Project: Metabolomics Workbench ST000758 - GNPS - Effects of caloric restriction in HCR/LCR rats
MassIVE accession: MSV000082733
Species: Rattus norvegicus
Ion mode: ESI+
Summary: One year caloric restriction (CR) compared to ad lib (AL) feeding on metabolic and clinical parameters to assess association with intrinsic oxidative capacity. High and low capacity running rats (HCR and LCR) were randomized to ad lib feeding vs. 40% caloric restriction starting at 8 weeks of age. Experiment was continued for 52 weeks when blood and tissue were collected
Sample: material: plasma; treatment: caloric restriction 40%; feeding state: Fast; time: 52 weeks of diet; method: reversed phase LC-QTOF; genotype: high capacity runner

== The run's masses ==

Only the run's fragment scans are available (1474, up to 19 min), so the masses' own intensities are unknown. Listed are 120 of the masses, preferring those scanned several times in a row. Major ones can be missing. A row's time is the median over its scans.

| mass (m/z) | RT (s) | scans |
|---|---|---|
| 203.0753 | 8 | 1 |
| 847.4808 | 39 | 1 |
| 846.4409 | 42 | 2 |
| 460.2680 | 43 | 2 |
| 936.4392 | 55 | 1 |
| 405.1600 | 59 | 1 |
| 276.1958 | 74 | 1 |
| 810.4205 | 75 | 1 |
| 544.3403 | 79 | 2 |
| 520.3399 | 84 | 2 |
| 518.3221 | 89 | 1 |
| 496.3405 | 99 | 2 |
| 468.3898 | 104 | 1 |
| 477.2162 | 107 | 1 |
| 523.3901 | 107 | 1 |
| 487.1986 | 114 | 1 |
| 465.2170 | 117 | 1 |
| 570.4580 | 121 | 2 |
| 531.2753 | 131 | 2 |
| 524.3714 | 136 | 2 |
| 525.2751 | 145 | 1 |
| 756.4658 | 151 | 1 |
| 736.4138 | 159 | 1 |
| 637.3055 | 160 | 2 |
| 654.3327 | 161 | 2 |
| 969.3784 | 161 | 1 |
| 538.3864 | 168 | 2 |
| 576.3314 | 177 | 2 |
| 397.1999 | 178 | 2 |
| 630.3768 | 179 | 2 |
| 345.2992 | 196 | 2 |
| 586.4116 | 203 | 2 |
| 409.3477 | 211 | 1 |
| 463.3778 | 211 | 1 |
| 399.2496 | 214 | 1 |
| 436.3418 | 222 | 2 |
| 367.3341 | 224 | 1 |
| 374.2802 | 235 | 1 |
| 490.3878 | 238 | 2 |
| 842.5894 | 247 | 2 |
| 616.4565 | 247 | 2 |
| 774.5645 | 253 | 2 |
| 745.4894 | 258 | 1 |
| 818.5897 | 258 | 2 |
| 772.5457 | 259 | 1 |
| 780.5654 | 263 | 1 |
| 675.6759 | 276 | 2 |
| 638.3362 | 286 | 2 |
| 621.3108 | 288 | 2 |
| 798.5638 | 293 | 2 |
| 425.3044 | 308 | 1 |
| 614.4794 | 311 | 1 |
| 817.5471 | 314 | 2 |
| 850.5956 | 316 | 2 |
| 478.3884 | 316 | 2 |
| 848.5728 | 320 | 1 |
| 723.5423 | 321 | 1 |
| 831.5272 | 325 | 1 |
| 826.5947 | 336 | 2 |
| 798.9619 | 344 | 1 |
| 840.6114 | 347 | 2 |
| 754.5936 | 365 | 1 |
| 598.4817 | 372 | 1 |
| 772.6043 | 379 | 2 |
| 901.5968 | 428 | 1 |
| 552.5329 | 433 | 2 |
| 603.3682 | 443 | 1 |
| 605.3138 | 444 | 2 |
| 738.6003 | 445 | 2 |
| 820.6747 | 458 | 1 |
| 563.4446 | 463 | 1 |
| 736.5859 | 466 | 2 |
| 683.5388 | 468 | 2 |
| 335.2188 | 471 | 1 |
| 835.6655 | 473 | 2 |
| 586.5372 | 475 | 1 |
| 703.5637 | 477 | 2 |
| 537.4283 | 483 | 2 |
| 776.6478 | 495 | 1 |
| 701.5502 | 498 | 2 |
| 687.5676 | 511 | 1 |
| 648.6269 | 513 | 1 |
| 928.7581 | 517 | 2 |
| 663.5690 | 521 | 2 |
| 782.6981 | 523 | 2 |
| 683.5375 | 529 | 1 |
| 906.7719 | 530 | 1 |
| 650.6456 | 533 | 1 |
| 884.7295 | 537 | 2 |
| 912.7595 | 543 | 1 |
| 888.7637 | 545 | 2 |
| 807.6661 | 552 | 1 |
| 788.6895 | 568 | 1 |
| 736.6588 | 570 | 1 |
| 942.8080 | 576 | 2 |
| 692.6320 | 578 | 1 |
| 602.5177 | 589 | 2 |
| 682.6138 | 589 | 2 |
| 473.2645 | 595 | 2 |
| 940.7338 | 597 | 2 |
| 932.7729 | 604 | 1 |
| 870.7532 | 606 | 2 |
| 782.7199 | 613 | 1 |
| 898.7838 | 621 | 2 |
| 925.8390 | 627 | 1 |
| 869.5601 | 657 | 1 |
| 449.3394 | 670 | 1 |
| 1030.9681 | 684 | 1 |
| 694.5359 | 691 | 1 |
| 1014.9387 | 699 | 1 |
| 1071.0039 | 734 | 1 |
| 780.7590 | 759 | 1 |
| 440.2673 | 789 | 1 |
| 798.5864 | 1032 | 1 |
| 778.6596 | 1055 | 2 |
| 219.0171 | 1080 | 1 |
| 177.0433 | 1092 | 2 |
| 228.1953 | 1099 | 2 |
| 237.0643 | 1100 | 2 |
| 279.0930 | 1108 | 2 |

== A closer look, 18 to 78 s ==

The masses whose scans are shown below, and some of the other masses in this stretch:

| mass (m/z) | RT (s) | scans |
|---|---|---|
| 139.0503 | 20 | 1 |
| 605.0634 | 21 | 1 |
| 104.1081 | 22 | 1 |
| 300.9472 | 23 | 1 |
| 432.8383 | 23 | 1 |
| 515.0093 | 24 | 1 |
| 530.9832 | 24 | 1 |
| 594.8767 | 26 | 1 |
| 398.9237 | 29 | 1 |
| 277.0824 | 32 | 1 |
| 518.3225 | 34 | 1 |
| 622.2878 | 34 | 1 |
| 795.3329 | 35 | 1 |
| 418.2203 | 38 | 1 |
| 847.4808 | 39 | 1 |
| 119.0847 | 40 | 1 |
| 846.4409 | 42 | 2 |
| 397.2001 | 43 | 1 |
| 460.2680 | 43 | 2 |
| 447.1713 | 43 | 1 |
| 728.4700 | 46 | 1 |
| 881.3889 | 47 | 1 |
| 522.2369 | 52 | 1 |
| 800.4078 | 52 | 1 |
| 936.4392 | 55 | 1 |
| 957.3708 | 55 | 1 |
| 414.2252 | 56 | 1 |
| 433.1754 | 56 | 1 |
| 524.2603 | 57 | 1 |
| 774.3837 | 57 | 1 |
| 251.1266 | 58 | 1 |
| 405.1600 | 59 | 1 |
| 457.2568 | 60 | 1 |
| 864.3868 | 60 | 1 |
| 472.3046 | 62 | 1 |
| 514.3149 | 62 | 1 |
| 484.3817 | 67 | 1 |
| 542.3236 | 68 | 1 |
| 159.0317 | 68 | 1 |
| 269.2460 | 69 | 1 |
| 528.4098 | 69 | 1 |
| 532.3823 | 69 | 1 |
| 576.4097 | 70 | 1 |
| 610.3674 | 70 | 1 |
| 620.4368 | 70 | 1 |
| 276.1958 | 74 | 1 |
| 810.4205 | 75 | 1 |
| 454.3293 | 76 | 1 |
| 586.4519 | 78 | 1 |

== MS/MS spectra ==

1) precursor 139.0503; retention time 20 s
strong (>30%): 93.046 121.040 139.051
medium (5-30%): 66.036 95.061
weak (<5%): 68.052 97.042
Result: Putatively Urocanic acid (C6H6N2O2, [M+H]+): c1nc[nH]c1C=CC(=O)O. (Organoheterocyclic compounds > Azoles).
Fragment ions: m/z 93.046 C5H5N2+ (loss of CH2O2); m/z 95.061 C5H7N2+ (loss of CO2); m/z 121.040 C6H5N2O+ (loss of H2O); m/z 139.051 precursor

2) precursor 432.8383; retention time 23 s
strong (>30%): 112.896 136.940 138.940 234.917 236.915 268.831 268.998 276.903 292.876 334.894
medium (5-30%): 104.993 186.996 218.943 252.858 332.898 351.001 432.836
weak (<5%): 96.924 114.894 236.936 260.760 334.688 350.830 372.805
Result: Likely inorganic or metal-containing ion. (p = 0.80)

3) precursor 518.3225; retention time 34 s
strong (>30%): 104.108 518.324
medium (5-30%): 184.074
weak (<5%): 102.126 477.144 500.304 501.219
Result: lysophosphatidylcholine; LPC 18:3; C26H48NO7P; [M+H]+.
Fragment ions: m/z 104.108 C5H14NO+; m/z 184.074 C5H15NO4P+; m/z 518.324 precursor

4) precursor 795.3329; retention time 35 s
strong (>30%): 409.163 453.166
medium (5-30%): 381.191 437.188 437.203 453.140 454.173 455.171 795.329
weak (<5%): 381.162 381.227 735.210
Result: Ion formula C44H52NaO12+; adduct and structure open. (p = 0.96).
Fragment ions: m/z 437.188 C31H26NaO+; m/z 437.203 C19H33O11+; m/z 453.166 C27H26NaO5+; m/z 795.329 precursor

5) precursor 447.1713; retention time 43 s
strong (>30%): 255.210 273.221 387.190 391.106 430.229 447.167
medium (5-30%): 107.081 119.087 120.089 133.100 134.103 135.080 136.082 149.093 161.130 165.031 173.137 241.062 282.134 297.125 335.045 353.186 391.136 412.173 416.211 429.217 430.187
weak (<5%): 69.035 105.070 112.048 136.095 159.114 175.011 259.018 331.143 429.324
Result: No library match. Formula: undetermined. Low-mass fragments fit 119.087 C9H11+, 107.081 C3H11N2O2+.

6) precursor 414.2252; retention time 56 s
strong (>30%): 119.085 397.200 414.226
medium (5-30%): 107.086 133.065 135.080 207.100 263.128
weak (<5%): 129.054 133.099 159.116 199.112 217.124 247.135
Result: Ion formula C24H32NO5+; adduct and structure open. (p = 0.99).
Fragment ions: m/z 107.086 C8H11+; m/z 119.085 C9H11+; m/z 133.065 C9H9O+; m/z 135.080 C9H11O+; m/z 199.112 C14H15O+; m/z 263.128 C15H19O4+ (loss of C9H13NO); m/z 397.200 C24H29O5+ (loss of NH3); m/z 414.226 precursor

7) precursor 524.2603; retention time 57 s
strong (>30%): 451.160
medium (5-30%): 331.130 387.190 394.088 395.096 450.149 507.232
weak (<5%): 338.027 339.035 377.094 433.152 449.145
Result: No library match. Formula candidates: C25H38N3O9+, score 0.18.

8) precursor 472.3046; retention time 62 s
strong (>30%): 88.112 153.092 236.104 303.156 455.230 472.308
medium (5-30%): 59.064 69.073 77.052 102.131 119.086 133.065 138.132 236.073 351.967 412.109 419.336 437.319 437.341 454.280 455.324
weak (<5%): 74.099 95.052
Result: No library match. Formula candidates: C28H42NO5+, score 0.10. Low-mass fragments fit 119.086 C9H11+, 88.112 C5H14N+.

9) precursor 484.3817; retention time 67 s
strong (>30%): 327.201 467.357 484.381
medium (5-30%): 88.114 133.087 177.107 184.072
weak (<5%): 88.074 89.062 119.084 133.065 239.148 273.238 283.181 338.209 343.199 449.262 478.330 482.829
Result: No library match. Formula: undetermined. Mass differences fit NH3 to 467.357. Low-mass fragments fit 133.087 C6H13O3+.

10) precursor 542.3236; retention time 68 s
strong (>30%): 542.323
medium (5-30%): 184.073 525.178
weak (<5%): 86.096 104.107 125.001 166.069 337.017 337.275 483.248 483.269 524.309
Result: Ion formula C28H49NO7P+; adduct and structure open.

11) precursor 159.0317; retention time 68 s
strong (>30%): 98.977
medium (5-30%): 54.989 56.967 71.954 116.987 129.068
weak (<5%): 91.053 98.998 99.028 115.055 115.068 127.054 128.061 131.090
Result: Likely inorganic or metal-containing ion. (p = 0.80)

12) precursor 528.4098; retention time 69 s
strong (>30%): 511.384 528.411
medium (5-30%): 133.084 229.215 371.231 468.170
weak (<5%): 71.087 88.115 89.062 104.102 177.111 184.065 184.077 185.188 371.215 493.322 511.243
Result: C26H58NO9+; most likely C26H54O9 as [M+NH4]+. No structure assigned. This scan alone may not settle the call. (p = 0.71).
Possible structures for C26H54O9 [M+NH4]+ (probability): CCCCCCCCCCOCCOCCOCCOCCOCCOCCOCCOCCO, p=28%; not listed, p=72%
Fragment ions: m/z 177.111 C8H17O4+; m/z 229.215 C14H29O2+; m/z 511.384 C26H55O9+ (loss of NH3); m/z 528.411 precursor

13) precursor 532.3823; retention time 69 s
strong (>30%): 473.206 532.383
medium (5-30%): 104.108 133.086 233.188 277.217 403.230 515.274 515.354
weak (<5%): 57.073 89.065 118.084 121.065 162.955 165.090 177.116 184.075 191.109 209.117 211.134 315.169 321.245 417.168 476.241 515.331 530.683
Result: Ion formula probably C28H54NO8+. This scan alone may not settle the call.

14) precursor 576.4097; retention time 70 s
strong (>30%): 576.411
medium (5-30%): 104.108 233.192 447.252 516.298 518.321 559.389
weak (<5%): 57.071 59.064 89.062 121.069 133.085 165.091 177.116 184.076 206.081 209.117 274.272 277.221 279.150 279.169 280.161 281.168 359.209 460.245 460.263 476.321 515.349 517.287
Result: Ion formula C30H58NO9+; adduct and structure open. This scan alone may not settle the call.

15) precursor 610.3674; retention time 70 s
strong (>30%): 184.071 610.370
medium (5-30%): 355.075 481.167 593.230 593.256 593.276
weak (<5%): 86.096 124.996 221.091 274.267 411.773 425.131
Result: Ion formula probably C29H57NO10P+. This scan alone may not settle the call.

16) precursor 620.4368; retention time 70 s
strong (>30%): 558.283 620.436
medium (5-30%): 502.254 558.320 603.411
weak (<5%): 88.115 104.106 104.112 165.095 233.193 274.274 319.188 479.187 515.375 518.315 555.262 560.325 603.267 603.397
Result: Ion formula probably C32H62NO10+. This scan alone may not settle the call.

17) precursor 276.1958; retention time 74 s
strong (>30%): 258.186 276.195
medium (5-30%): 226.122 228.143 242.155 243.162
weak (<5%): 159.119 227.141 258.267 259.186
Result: C17H26NO2+; most likely C17H25NO2 as [M+H]+. No structure assigned. (p = 0.91).
Fragment ions: m/z 242.155 C16H20NO+; m/z 243.162 C16H21NO+•; m/z 258.186 C17H24NO+ (loss of H2O); m/z 276.195 precursor

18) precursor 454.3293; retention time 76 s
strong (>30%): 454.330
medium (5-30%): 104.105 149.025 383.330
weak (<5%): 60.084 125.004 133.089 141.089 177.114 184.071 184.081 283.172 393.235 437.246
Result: C22H49NO6P+; most likely C22H48NO6P as [M+H]+. No structure assigned.

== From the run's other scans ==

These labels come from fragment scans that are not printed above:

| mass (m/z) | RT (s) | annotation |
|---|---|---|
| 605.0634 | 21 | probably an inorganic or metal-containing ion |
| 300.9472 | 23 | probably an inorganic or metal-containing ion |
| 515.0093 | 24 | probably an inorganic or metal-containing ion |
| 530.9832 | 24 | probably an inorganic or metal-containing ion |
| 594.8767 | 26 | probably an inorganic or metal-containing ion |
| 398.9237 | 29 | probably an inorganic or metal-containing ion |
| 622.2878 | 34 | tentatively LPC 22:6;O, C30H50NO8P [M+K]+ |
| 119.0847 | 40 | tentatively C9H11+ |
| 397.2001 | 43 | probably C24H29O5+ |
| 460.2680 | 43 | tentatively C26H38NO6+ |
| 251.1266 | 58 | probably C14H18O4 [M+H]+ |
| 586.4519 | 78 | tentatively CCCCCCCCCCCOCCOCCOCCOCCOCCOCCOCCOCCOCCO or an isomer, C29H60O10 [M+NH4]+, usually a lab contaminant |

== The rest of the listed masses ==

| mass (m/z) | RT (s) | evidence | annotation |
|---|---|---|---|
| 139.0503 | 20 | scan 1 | putatively Urocanic acid, C6H6N2O2 [M+H]+ |
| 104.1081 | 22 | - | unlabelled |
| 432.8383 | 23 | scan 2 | probably an inorganic or metal-containing ion |
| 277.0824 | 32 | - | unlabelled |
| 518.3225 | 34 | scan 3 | LPC 18:3, C26H48NO7P [M+H]+ |
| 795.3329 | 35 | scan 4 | C44H52NaO12+ |
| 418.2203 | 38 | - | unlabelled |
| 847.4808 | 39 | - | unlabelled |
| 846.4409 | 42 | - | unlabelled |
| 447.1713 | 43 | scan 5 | unlabelled |
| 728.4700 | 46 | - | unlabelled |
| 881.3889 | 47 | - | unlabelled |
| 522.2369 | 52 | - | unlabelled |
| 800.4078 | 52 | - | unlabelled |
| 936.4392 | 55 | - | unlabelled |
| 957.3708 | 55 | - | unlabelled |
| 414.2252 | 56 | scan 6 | C24H32NO5+ |
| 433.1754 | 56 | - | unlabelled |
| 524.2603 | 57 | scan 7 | unlabelled |
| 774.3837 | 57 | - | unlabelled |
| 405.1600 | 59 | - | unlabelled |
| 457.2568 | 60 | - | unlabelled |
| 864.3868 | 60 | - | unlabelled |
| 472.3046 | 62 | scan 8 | unlabelled |
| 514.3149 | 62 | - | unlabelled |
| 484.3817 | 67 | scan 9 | unlabelled |
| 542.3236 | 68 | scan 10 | probably C28H49NO7P+ |
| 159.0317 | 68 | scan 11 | probably an inorganic or metal-containing ion |
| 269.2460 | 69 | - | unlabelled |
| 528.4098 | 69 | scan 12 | probably C26H54O9 [M+NH4]+ |
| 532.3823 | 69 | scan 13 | tentatively C28H54NO8+, in a PEG-type series, so probably a contaminant |
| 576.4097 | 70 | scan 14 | probably C30H58NO9+, in a PEG-type series, so probably a contaminant |
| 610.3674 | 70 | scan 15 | tentatively C29H57NO10P+ |
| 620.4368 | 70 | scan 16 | tentatively C32H62NO10+, in a PEG-type series, so probably a contaminant |
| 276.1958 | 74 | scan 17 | probably C17H25NO2 [M+H]+ |
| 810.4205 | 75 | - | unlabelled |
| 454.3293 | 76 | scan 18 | probably C22H48NO6P [M+H]+ |